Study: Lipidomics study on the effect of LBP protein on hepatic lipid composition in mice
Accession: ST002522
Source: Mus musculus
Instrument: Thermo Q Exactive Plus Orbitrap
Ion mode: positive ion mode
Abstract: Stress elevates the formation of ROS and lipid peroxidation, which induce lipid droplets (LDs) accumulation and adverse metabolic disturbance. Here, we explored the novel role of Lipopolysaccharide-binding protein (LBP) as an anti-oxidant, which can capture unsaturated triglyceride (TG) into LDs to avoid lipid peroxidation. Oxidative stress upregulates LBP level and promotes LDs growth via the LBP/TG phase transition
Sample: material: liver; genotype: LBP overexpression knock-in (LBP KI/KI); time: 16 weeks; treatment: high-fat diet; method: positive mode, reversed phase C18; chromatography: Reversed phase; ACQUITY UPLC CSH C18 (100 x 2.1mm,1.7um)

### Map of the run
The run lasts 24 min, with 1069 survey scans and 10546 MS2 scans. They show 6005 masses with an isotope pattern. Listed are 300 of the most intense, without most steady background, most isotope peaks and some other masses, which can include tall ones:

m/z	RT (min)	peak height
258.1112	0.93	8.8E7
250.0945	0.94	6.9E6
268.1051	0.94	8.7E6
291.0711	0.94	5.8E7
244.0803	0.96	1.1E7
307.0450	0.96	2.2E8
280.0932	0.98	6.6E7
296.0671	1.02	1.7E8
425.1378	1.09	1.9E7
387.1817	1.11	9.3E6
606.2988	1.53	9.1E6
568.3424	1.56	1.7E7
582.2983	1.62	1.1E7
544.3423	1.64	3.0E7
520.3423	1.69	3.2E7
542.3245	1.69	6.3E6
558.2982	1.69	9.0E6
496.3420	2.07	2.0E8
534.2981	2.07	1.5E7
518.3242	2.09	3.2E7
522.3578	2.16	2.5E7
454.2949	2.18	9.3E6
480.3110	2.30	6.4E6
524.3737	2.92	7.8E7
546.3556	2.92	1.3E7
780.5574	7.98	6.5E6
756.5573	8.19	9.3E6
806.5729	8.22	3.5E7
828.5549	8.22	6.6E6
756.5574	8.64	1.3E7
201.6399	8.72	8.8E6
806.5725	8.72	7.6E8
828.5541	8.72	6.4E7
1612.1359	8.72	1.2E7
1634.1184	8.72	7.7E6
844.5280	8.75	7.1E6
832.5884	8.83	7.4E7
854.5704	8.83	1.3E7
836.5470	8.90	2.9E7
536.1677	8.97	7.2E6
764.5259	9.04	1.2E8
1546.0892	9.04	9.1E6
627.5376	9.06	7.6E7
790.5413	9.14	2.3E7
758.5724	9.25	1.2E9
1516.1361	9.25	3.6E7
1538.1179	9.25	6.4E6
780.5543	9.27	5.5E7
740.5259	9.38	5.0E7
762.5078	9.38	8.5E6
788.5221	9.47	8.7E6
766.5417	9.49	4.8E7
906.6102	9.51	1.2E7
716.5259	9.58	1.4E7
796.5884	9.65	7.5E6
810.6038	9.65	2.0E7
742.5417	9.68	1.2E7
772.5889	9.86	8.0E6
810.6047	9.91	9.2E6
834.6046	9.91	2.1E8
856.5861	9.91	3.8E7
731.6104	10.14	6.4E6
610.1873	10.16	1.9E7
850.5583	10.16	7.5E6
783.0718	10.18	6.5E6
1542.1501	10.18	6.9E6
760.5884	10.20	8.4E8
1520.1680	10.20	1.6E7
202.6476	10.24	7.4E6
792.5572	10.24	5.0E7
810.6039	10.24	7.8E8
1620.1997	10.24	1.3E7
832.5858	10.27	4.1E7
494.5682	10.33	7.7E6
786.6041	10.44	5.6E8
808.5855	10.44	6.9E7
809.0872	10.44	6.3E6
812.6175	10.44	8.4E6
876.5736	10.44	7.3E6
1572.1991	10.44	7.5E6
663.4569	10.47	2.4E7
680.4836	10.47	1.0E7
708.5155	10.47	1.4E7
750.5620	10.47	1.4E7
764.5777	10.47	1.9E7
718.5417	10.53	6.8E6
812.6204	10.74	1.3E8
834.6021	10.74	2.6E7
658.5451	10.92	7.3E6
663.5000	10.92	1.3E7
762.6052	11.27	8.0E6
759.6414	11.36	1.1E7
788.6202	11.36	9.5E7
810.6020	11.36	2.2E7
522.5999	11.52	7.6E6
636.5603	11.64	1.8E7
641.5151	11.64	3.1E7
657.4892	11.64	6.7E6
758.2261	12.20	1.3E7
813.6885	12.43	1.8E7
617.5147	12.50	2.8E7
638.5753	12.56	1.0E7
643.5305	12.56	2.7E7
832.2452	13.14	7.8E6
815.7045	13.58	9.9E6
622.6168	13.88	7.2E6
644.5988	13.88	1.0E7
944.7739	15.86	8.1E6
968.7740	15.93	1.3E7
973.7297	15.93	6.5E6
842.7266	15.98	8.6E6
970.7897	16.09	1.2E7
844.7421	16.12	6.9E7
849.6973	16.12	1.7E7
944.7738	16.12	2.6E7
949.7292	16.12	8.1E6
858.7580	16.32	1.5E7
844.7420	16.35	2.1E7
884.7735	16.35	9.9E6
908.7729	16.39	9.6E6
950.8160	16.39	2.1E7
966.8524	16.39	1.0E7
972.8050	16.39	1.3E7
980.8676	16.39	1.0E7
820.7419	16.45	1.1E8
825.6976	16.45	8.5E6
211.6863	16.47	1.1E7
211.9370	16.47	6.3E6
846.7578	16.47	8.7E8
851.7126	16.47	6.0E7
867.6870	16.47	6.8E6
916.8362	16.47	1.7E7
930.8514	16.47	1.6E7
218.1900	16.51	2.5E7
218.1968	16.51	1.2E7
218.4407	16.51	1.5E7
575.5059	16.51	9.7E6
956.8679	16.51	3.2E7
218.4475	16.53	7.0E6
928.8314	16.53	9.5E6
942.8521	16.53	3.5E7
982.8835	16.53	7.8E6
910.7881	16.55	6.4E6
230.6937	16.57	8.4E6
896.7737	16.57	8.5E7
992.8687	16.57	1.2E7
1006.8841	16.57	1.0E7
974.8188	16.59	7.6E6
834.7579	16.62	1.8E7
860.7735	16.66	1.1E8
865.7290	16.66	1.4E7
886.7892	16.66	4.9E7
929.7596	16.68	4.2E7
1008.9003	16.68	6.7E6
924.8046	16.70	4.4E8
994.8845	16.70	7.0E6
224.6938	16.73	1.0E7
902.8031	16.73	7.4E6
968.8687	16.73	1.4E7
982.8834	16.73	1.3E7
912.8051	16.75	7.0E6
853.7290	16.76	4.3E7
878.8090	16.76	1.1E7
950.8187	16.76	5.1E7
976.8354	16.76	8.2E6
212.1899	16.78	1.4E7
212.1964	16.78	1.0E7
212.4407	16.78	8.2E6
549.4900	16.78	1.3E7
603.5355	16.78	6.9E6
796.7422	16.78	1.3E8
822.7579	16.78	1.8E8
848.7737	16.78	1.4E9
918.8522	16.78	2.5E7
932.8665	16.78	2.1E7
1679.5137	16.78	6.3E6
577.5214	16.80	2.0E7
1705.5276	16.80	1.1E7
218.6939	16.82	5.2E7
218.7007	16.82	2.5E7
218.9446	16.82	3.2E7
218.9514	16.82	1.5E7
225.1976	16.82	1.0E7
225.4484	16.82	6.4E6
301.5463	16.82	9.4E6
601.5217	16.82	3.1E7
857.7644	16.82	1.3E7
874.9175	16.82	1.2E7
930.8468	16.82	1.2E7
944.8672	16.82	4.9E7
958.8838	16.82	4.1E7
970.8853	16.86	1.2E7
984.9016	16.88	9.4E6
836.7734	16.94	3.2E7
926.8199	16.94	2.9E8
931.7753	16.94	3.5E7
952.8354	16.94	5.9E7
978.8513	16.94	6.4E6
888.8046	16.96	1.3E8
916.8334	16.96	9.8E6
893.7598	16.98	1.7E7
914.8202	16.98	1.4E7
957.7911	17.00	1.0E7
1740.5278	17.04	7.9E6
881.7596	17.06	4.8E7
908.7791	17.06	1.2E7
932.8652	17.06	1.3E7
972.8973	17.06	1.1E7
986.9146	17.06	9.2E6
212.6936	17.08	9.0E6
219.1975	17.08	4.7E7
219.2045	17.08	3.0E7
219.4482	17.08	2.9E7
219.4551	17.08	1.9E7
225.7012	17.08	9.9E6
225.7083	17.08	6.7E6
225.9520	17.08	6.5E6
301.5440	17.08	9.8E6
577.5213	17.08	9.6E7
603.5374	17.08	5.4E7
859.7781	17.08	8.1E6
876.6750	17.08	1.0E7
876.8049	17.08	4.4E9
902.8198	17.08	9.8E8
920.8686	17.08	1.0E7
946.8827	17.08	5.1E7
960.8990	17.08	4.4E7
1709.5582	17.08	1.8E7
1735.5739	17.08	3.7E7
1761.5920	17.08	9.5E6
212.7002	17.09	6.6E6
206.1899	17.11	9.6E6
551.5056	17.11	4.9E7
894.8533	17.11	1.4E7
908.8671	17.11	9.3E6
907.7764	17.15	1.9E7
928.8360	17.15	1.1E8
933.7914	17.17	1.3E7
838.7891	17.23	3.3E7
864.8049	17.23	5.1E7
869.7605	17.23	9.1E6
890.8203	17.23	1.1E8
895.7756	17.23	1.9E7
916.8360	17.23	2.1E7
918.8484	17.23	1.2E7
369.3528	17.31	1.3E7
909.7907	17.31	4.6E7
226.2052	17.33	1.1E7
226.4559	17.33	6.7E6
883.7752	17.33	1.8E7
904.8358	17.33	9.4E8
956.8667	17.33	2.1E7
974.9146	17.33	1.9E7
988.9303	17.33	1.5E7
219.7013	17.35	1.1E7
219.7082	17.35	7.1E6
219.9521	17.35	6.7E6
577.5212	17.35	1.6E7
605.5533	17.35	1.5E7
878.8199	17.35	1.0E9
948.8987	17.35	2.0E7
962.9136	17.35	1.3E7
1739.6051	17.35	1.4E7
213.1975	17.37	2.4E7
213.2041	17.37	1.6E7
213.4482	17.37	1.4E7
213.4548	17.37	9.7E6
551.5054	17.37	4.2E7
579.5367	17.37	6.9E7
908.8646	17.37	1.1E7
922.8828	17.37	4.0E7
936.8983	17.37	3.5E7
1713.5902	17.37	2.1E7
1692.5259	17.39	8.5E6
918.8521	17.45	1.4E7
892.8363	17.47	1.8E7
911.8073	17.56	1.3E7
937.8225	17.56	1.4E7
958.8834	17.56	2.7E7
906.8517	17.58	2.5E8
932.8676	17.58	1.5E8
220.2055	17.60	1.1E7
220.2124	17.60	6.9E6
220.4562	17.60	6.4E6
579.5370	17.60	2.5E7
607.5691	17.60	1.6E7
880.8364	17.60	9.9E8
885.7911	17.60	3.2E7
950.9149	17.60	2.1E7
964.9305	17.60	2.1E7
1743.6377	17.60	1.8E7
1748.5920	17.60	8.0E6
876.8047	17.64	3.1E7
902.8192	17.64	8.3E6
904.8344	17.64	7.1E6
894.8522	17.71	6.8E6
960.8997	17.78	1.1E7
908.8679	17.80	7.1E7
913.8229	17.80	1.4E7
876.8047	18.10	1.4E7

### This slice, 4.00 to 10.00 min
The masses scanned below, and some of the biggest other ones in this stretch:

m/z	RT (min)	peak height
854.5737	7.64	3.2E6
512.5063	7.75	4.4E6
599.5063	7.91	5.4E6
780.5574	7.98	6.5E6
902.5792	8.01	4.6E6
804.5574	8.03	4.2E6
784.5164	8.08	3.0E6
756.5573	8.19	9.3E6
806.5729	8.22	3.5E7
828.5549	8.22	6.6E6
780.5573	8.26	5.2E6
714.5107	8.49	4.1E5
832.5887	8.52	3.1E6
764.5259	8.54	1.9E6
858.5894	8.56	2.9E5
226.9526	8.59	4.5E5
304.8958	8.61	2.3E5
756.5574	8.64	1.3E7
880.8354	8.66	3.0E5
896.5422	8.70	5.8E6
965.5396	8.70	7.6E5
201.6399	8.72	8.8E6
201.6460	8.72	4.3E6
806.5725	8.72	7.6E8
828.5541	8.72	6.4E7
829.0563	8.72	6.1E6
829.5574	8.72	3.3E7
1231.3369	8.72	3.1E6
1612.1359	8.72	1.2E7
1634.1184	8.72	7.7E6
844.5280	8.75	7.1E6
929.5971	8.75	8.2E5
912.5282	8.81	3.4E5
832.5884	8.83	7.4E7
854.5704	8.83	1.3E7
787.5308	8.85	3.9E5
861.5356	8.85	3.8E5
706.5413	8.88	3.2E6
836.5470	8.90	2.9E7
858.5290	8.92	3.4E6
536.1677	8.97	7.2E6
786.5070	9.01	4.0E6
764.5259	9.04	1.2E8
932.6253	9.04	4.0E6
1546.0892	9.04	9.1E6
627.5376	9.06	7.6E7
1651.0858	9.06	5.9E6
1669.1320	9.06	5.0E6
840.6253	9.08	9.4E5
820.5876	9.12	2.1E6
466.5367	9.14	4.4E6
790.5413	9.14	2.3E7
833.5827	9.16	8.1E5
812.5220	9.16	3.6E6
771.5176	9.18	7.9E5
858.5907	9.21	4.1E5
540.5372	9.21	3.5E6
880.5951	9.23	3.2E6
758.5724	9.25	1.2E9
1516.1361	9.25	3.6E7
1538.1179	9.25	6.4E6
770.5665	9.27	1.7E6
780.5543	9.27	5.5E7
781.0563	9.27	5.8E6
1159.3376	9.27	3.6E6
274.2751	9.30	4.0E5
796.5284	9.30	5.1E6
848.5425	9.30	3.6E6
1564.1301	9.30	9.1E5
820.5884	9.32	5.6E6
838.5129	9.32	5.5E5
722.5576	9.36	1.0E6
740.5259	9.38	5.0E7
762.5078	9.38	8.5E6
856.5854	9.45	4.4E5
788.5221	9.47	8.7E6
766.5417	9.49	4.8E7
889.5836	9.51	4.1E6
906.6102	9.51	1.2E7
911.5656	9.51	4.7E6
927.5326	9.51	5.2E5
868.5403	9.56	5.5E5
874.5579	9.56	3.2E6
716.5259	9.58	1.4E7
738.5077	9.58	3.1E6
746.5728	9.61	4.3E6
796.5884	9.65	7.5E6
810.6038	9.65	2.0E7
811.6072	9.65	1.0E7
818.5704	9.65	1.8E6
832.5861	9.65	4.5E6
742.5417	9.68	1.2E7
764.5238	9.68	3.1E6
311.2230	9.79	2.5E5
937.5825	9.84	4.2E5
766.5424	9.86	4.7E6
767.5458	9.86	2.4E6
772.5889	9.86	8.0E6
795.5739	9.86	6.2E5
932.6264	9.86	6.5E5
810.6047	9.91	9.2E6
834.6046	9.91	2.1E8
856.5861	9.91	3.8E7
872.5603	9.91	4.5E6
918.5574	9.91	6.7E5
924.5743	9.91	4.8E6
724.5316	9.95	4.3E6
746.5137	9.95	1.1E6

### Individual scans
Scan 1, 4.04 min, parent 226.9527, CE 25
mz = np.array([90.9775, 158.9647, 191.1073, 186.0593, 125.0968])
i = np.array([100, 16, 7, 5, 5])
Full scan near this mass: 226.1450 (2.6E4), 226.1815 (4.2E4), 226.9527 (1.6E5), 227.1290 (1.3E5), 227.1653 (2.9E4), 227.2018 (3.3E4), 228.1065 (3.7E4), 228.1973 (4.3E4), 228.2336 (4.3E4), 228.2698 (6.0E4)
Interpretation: Reads as salt cluster ion. The spectrum may be mixed.

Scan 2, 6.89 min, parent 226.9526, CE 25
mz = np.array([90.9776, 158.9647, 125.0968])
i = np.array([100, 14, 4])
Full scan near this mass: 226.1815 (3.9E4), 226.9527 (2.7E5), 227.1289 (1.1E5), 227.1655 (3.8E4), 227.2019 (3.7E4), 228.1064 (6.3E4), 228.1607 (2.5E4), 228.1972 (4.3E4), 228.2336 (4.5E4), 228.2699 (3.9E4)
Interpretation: Reads as salt cluster ion.

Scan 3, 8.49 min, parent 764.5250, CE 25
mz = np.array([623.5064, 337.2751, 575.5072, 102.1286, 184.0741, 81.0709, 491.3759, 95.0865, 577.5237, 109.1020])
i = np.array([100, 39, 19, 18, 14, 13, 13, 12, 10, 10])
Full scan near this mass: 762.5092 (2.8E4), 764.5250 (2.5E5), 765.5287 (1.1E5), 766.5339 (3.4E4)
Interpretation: Ion formula C43H75NO8P+; adduct and structure open. A better scan would help confirm this.

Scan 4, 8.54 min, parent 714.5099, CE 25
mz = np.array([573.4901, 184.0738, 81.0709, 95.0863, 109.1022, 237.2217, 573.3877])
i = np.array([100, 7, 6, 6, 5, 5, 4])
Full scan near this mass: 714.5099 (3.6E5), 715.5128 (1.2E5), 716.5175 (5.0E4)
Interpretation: Ion formula C39H73NO8P+; adduct and structure open.

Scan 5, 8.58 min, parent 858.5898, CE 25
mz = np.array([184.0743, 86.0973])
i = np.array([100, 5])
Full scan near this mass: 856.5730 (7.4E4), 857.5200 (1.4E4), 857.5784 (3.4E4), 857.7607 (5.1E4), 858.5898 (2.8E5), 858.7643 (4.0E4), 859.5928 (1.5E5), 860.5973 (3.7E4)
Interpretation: Best ion formula, uncertain: C46H85NO11P+.
Peak assignments:
  86.0973 C5H12N+
  184.0743 C5H15NO4P+

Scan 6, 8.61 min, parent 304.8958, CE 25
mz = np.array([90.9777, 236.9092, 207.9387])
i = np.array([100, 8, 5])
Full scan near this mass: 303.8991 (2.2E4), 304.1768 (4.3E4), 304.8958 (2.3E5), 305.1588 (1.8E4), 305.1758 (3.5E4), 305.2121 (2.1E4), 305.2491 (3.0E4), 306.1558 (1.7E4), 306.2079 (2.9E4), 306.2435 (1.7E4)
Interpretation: Reads as inorganic or metal-containing ion.

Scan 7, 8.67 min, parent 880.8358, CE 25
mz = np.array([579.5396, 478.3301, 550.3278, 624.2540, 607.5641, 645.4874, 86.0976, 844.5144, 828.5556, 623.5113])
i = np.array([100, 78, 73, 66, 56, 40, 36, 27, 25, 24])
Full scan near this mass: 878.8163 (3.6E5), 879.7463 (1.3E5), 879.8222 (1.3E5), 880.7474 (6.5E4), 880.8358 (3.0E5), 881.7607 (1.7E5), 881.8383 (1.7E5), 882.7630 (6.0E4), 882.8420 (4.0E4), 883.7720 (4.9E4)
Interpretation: Best ion formula, uncertain: C55H110NO6+.

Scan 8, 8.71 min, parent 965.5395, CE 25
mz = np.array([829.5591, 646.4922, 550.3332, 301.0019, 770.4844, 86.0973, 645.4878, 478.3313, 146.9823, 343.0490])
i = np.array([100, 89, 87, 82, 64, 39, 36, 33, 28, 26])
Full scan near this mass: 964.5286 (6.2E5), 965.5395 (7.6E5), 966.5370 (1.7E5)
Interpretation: Low-mass fragments fit 86.0973 C5H12N+. No formula scored well. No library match.

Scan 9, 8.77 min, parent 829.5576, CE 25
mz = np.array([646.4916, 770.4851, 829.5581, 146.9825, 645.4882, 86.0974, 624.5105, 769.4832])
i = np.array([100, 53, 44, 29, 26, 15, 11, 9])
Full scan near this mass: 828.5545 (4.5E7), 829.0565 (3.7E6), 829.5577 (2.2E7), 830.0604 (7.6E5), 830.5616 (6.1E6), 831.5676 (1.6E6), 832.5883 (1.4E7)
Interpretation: Precursor loses C3H9N to 770.4851. Low-mass fragments fit 86.0974 C5H12N+. No formula scored well. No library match.

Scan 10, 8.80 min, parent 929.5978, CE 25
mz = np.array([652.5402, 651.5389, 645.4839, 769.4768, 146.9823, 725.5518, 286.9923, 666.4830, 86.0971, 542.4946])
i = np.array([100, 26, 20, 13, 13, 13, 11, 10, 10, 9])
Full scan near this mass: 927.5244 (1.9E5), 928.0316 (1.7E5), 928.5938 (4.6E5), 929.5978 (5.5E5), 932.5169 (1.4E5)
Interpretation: Best ion formula, uncertain: C49H87NO13P+. The selected precursor is its M+1 isotope peak.

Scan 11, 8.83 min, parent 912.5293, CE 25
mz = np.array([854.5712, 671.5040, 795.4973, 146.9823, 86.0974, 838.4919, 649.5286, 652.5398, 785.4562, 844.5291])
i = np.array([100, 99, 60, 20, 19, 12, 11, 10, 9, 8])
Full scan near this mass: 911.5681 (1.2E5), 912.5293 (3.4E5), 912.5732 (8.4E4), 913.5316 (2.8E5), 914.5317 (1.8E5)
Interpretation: Low-mass fragments fit 86.0974 C5H12N+. No formula scored well. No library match.

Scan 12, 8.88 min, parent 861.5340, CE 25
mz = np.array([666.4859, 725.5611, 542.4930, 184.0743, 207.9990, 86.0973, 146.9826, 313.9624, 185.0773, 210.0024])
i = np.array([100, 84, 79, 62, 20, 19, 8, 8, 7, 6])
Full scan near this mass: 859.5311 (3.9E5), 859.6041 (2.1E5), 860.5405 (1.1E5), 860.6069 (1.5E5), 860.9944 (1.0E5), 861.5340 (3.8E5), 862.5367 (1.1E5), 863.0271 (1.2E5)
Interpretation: Low-mass fragments fit 86.0973 C5H12N+. No formula scored well. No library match.

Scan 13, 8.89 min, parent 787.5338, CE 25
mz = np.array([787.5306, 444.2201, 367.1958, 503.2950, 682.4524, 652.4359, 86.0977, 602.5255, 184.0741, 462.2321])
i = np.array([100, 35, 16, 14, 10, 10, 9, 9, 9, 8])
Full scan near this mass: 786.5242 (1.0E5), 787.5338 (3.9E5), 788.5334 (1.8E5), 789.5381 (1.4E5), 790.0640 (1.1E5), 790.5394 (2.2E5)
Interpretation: Low-mass fragments fit 86.0977 C5H12N+. No formula scored well. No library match.

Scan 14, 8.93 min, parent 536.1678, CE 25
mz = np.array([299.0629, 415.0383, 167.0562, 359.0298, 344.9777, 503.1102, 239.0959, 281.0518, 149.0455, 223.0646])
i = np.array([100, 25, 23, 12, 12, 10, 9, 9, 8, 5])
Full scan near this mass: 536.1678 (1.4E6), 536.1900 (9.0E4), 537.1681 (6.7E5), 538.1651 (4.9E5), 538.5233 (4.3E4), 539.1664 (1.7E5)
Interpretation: Reads as siloxane background ion.

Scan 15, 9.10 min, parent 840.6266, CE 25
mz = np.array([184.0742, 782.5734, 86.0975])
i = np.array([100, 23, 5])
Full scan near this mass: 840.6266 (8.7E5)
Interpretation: Best ion formula, uncertain: C46H87N3O8P+. Another ion of the same compound would help confirm this.
Peak assignments:
  86.0975 C5H12N+
  782.5734 C44H81NO8P+ (loss of C2H6N2)

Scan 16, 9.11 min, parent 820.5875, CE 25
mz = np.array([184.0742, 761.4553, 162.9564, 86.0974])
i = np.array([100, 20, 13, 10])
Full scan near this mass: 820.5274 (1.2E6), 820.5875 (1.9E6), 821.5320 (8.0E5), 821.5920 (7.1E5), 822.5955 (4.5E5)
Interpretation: Best ion formula, uncertain: C47H83NO8P+.
Peak assignments:
  86.0974 C5H12N+
  184.0742 C5H15NO4P+

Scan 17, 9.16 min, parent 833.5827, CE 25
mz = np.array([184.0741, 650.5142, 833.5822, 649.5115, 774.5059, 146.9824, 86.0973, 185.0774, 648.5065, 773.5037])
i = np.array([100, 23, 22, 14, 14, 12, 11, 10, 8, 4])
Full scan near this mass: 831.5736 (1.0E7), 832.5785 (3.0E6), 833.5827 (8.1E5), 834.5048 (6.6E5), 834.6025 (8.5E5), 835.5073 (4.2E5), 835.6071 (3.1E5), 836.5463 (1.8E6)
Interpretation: Best ion formula, uncertain: C47H82N2O8P+. Another ion of the same compound would help confirm this.
Peak assignments:
  86.0973 C5H12N+
  184.0741 C5H15NO4P+
  833.5822 C47H82N2O8P+ (precursor)

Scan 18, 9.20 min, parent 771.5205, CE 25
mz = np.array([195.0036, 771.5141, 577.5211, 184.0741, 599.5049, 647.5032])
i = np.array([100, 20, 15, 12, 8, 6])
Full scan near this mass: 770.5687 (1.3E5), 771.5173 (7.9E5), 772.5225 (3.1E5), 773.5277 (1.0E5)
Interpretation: Best ion formula, uncertain: C40H77NaO10P+.
Peak assignments:
  195.0036 C3H9NaO6P+
  577.5211 C35H70NaO4+
  599.5049 C37H68NaO4+
  647.5032 C34H73NaO7P+
  771.5141 C40H77NaO10P+ (precursor)

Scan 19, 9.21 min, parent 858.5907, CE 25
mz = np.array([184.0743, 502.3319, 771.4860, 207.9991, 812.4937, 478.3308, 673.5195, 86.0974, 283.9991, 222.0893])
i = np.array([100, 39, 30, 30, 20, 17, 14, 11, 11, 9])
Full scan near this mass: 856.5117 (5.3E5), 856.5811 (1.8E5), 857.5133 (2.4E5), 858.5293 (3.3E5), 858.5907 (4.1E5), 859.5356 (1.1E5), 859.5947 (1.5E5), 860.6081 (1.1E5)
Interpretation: Best ion formula, uncertain: C46H85NO11P+.
Peak assignments:
  86.0974 C5H12N+
  184.0743 C5H15NO4P+
  502.3319 C26H49NO6P+
  771.4860 C41H72O11P+ (loss of C5H13N)

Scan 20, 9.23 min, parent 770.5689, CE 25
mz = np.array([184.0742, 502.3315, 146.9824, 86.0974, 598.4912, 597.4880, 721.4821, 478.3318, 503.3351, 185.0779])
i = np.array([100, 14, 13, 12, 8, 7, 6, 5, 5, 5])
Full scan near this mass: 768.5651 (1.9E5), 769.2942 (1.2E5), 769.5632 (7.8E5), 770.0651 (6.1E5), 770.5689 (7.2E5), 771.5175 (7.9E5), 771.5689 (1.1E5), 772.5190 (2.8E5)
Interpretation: C43H81NO8P+; most likely C43H80NO8P as [M+H]+. No structure assigned. Likely class: Glycerophospholipids. A better scan would help confirm this.
Peak assignments:
  86.0974 C5H12N+
  184.0742 C5H15NO4P+
  478.3318 C24H49NO6P+
  502.3315 C26H49NO6P+
  597.4880 C32H70O7P+

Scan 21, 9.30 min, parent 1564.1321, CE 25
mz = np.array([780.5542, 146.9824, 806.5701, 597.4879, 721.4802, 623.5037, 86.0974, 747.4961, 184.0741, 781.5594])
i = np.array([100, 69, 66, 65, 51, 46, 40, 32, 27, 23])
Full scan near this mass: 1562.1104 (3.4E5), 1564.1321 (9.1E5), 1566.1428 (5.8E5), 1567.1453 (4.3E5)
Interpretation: Best ion formula, uncertain: C88H161N2O16P2+. Another ion of the same compound would help confirm this. Much of the strong signal is not assigned to this ion.

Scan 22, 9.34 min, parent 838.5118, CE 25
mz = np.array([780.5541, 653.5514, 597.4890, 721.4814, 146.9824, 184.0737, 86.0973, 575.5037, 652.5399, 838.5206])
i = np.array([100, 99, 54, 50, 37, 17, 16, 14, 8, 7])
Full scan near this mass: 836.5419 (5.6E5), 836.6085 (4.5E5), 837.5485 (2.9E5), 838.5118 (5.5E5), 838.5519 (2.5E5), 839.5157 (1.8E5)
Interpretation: Low-mass fragments fit 86.0973 C5H12N+. No formula scored well. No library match.

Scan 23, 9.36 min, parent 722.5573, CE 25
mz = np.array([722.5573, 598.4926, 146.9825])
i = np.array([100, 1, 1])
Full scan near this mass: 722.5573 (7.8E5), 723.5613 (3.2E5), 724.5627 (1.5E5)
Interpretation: Ion formula C40H77NNaO8+; adduct and structure open. Another ion of the same compound would help confirm this.

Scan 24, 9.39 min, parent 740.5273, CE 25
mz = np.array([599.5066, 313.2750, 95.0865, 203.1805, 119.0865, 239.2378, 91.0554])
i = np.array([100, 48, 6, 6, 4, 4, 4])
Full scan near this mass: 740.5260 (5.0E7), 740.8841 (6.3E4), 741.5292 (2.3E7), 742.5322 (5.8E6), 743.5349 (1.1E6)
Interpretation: PE 36:4, C41H74NO8P, [M+H]+; phosphatidylethanolamine by its class-specific fragments.
Peak assignments:
  91.0554 C7H7+
  95.0865 C7H11+
  119.0865 C9H11+
  203.1805 C15H23+
  599.5066 C39H67O4+

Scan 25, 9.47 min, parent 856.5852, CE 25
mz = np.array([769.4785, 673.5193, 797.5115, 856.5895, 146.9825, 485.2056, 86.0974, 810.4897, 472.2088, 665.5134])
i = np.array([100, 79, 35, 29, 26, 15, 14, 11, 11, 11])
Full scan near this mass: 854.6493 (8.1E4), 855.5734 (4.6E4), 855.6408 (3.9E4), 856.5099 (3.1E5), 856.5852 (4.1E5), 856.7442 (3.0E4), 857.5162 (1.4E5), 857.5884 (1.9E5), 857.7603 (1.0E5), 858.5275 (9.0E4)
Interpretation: Ion formula C48H84NNaO8P+; adduct and structure open.

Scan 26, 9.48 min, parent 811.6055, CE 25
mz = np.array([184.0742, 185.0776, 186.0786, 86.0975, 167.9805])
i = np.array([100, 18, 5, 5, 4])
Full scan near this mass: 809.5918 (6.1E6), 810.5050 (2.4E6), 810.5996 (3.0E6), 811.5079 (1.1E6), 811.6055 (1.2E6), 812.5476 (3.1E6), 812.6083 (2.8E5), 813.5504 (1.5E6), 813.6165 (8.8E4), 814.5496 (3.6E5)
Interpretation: Lipid PC 38:4 (C46H84NO8P, [M+H]+); chains and positions are not fixed. The selected precursor is its M+1 isotope peak.

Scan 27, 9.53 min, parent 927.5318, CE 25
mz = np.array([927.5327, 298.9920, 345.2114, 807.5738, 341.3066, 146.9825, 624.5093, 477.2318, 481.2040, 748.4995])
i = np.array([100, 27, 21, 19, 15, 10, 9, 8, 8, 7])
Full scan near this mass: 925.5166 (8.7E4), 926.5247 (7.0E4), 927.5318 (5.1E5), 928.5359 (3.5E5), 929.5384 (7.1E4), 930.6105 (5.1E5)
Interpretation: No formula scored well. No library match.

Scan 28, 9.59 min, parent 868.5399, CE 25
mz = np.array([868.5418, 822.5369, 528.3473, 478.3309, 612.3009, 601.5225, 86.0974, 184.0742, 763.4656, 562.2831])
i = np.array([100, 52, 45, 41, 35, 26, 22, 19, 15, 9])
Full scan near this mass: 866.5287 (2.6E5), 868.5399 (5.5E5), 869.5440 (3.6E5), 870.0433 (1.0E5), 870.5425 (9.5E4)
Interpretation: Precursor loses CH2O2 to 822.5369. Low-mass fragments fit 86.0974 C5H12N+. No formula scored well. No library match.

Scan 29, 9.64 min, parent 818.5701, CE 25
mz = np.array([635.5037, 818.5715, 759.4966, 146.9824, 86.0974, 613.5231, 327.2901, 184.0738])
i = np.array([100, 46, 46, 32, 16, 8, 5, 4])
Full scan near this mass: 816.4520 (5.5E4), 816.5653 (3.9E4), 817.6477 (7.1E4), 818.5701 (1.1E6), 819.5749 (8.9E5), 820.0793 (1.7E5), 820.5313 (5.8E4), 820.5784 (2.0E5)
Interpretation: Best ion formula, uncertain: C45H82NNaO8P+.
Peak assignments:
  86.0974 C5H12N+
  146.9824 C2H5NaO4P+
  818.5715 C45H82NNaO8P+ (precursor)

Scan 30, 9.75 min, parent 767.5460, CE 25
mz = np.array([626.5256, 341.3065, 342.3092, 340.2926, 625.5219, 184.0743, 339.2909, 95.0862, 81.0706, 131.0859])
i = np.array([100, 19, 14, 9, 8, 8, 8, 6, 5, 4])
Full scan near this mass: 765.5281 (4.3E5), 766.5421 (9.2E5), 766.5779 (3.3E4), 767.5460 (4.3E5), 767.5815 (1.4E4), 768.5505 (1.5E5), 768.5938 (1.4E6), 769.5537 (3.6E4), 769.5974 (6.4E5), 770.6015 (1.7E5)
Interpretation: Best ion formula, uncertain: C43H77NO8P+. The selected precursor is its M+1 isotope peak.

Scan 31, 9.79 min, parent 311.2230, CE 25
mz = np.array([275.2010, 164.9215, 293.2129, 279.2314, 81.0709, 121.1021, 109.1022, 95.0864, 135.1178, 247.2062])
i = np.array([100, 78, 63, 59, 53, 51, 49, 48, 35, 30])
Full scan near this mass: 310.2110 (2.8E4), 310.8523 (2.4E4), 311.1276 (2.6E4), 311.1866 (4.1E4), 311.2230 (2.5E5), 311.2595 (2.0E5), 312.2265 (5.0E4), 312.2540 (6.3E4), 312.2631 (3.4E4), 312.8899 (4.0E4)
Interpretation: Ion formula C18H31O4+; adduct and structure open. The spectrum may be mixed.
Peak assignments:
  81.0709 C6H9+
  95.0864 C7H11+
  109.1022 C8H13+
  121.1021 C9H13+
  135.1178 C10H15+
  293.2129 C18H29O3+ (loss of H2O)

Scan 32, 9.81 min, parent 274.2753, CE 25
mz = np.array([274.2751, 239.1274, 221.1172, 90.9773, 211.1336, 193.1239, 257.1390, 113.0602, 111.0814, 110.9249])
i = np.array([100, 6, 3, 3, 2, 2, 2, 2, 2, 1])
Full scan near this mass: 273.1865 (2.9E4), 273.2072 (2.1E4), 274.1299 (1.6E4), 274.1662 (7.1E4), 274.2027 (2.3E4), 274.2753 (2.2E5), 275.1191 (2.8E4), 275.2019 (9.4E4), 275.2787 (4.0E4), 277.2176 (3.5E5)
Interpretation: Best ion formula, uncertain: C16H36NO2+.

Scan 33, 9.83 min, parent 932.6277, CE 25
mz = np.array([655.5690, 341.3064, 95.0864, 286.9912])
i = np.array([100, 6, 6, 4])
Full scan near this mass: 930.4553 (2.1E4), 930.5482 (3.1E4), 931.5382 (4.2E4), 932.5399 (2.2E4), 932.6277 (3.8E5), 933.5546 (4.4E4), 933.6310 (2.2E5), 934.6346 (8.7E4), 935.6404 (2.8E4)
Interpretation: PI 40:4, C49H87O13P, [M+NH4]+; phosphatidylinositol by its class-specific fragments.
Peak assignments:
  95.0864 C7H11+
  655.5690 C43H75O4+

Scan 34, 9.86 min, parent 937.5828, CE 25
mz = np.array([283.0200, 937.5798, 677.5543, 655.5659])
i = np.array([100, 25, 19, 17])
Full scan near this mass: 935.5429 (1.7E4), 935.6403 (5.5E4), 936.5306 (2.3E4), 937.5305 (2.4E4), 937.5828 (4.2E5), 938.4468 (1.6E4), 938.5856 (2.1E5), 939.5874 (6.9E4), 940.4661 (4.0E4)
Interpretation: Elutes with scan 33, and together they fit one molecule, C49H87O13P, as [M+NH4]+ there and [M+Na]+ here. So this ion is probably C49H87NaO13P+.

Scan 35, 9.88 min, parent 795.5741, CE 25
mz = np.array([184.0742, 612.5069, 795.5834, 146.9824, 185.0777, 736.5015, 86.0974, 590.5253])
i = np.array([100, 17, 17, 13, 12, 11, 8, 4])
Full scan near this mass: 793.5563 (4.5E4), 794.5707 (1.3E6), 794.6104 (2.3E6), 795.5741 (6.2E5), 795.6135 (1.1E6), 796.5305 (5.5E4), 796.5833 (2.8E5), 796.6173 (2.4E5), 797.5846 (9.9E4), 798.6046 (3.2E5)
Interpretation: Low-mass fragments fit 86.0974 C5H12N+. No formula scored well. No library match. The spectrum may be mixed.

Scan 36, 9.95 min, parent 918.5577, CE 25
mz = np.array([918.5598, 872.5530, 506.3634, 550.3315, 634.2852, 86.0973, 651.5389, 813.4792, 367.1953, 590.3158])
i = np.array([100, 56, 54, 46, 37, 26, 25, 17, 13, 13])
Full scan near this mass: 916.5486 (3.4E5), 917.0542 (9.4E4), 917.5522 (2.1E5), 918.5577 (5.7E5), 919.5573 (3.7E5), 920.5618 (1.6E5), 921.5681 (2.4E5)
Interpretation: Precursor loses CH2O2 to 872.5530. Low-mass fragments fit 86.0973 C5H12N+. No formula scored well. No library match.

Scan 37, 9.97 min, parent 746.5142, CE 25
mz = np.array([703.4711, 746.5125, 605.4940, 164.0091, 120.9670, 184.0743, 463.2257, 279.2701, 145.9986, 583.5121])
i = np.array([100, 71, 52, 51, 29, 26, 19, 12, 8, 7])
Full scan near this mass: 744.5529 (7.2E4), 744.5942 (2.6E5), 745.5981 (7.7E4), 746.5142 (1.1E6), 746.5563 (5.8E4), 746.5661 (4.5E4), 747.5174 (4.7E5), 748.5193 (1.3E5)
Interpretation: Best ion formula, uncertain: C41H74NNaO7P+. Likely class: Glycerophospholipids.
Peak assignments:
  145.9986 C2H6NNaO3P+
  164.0091 C2H8NNaO4P+
  279.2701 C19H35O+
  463.2257 C23H37NaO6P+
  605.4940 C39H66NaO3+
  703.4711 C39H69NaO7P+ (loss of C2H5N)
  746.5125 C41H74NNaO7P+ (precursor)

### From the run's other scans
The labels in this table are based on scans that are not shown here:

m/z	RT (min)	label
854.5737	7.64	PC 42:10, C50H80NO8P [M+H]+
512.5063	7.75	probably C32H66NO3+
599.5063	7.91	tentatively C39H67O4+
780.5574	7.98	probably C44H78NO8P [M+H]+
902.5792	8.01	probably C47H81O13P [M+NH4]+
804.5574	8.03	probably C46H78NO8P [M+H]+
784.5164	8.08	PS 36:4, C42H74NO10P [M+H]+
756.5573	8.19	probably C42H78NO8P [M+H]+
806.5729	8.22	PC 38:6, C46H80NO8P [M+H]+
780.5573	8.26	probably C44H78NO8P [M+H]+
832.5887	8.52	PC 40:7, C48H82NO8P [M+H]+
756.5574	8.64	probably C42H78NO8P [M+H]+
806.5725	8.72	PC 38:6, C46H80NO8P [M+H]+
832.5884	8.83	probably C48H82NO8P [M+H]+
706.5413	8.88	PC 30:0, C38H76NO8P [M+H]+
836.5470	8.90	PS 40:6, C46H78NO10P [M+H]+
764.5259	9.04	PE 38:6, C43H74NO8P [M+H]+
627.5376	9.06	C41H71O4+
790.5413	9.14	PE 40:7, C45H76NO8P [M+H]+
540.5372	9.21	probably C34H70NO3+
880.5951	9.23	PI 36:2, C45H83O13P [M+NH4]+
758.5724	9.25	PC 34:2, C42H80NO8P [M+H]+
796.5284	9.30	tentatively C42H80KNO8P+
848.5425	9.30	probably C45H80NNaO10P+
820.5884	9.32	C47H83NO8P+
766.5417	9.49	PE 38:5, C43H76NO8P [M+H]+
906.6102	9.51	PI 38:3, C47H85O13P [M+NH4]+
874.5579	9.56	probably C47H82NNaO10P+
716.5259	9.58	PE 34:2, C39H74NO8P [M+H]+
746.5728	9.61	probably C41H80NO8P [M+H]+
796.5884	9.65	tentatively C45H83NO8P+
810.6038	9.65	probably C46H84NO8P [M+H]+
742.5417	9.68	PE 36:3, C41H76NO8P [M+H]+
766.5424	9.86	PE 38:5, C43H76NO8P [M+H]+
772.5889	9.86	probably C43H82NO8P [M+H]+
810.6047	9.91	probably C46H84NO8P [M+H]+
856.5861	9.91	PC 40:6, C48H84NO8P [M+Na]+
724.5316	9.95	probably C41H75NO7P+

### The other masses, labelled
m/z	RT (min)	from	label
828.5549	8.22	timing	probably [M+Na]+ of the molecule that gives 806.5729 (PC 38:6)
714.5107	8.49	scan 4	probably C39H73NO8P+
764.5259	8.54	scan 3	probably C43H75NO8P+
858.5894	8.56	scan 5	tentatively C46H85NO11P+
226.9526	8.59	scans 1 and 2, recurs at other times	probably a salt cluster ion (perhaps background, or a peak's tail)
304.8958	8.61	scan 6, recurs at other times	probably an inorganic or metal-containing ion (perhaps background, or a peak's tail)
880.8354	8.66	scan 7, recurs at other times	tentatively C55H110NO6+ (perhaps background, or a peak's tail)
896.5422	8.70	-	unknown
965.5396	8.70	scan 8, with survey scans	probably an isotope peak of 964.5291
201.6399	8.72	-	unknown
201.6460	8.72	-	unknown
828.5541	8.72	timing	probably [M+Na]+ of the molecule that gives 806.5725 (PC 38:6)
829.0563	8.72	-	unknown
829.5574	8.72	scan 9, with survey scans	probably an isotope peak of 828.5541
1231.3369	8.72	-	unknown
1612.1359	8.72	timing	probably [2M+H]+ of the molecule that gives 806.5725 (PC 38:6)
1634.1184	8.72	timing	probably [2M+Na]+ of the molecule that gives 806.5725 (PC 38:6)
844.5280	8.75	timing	probably [M+K]+ of the molecule that gives 806.5725 (PC 38:6)
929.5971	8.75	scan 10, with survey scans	probably an isotope peak of 928.5936
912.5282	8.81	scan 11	unknown
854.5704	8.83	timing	probably [M+Na]+ of the molecule that gives 832.5884 (C48H82NO8P)
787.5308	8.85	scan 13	unknown
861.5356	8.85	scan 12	unknown
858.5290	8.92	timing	probably [M+Na]+ of the molecule that gives 836.5470 (PS 40:6)
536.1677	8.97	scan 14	probably a siloxane background ion
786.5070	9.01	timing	probably [M+Na]+ of the molecule that gives 764.5259 (PE 38:6)
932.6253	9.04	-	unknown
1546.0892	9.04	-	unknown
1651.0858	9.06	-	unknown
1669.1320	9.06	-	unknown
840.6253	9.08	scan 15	tentatively C46H87N3O8P+
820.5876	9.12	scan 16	tentatively C47H83NO8P+
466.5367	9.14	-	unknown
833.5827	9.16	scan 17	tentatively C47H82N2O8P+
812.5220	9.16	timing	probably [M+Na]+ of the molecule that gives 790.5413 (PE 40:7)
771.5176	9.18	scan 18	tentatively C40H77NaO10P+
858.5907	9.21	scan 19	tentatively C46H85NO11P+
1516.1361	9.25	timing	probably [2M+H]+ of the molecule that gives 758.5724 (PC 34:2)
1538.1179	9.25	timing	probably [2M+Na]+ of the molecule that gives 758.5724 (PC 34:2)
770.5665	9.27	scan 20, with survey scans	probably an isotope peak of 769.5638, and not the ion that its scan alone suggests
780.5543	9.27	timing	probably [M+Na]+ of the molecule that gives 758.5724 (PC 34:2)
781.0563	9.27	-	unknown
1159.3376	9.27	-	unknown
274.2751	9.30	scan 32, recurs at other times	tentatively C16H36NO2+ (perhaps background, or a peak's tail)
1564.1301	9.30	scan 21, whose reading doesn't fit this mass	unknown
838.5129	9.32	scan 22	unknown
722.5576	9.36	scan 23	probably C40H77NNaO8+
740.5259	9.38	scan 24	PE 36:4, C41H74NO8P [M+H]+
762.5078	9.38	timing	probably [M+Na]+ of the molecule that gives 740.5259 (PE 36:4)
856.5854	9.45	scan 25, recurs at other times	probably C48H84NNaO8P+ (perhaps background, or a peak's tail)
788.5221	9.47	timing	probably [M+Na]+ of the molecule that gives 766.5417 (PE 38:5)
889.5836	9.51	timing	probably [M+H]+ of the molecule that gives 906.6102 (PI 38:3)
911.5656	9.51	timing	probably [M+Na]+ of the molecule that gives 906.6102 (PI 38:3)
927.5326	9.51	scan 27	unknown
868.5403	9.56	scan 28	unknown
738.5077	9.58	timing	probably [M+Na]+ of the molecule that gives 716.5259 (PE 34:2)
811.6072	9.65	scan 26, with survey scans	probably an isotope peak of 810.6038
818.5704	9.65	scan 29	tentatively C45H82NNaO8P+
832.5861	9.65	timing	probably [M+Na]+ of the molecule that gives 810.6038 (C46H84NO8P)
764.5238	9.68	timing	probably [M+Na]+ of the molecule that gives 742.5417 (PE 36:3)
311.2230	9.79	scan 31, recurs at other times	C18H31O4+ (the spectrum may be mixed) (perhaps background, or a peak's tail)
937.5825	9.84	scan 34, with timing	probably [M+Na]+ of the molecule that gives 932.6264 (PI 40:4)
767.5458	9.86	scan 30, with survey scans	probably an isotope peak of 766.5424
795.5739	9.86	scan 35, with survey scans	probably an isotope peak of 794.5705
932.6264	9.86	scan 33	PI 40:4, C49H87O13P [M+NH4]+
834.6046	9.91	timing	probably [M+H]+ of the molecule that gives 856.5861 (PC 40:6)
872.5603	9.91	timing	probably [M+K]+ of the molecule that gives 856.5861 (PC 40:6)
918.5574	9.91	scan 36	unknown
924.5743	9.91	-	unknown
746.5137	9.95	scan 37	tentatively C41H74NNaO7P+

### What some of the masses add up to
- At 8.22 min, 2 masses probably come from one molecule, PC 38:6 (C46H80NO8P): 806.5729 [M+H]+ and 828.5549 [M+Na]+.
- At 8.72 min, 5 masses probably come from one molecule, PC 38:6 (C46H80NO8P): 806.5725 [M+H]+, 828.5541 [M+Na]+, 844.5280 [M+K]+, 1612.1359 [2M+H]+ and 1634.1184 [2M+Na]+.
- At 8.83 min, 2 masses probably come from one molecule, C48H82NO8P: 832.5884 [M+H]+ and 854.5704 [M+Na]+.
- At 8.90 min, 2 masses probably come from one molecule, PS 40:6 (C46H78NO10P): 836.5470 [M+H]+ and 858.5290 [M+Na]+.
- At 9.04 min, 2 masses probably come from one molecule, PE 38:6 (C43H74NO8P): 764.5259 [M+H]+ and 786.5070 [M+Na]+.
- At 9.14 min, 2 masses probably come from one molecule, PE 40:7 (C45H76NO8P): 790.5413 [M+H]+ and 812.5220 [M+Na]+.
- At 9.25 min, 4 masses probably come from one molecule, PC 34:2 (C42H80NO8P): 758.5724 [M+H]+, 780.5543 [M+Na]+, 1516.1361 [2M+H]+ and 1538.1179 [2M+Na]+.
- At 9.38 min, 2 masses probably come from one molecule, PE 36:4 (C41H74NO8P): 740.5259 [M+H]+ and 762.5078 [M+Na]+.
- At 9.49 min, 2 masses probably come from one molecule, PE 38:5 (C43H76NO8P): 766.5417 [M+H]+ and 788.5221 [M+Na]+.
- At 9.51 min, 3 masses probably come from one molecule, PI 38:3 (C47H85O13P): 906.6102 [M+NH4]+, 889.5836 [M+H]+ and 911.5656 [M+Na]+.
- At 9.58 min, 2 masses probably come from one molecule, PE 34:2 (C39H74NO8P): 716.5259 [M+H]+ and 738.5077 [M+Na]+.
- At 9.65 min, 2 masses probably come from one molecule, C46H84NO8P: 810.6038 [M+H]+ and 832.5861 [M+Na]+.
- At 9.68 min, 2 masses probably come from one molecule, PE 36:3 (C41H76NO8P): 742.5417 [M+H]+ and 764.5238 [M+Na]+.
- At 9.86 min, 2 masses probably come from one molecule, PI 40:4 (C49H87O13P): 932.6264 [M+NH4]+ and 937.5825 [M+Na]+.
- At 9.91 min, 3 masses probably come from one molecule, PC 40:6 (C48H84NO8P): 856.5861 [M+Na]+, 834.6046 [M+H]+ and 872.5603 [M+K]+.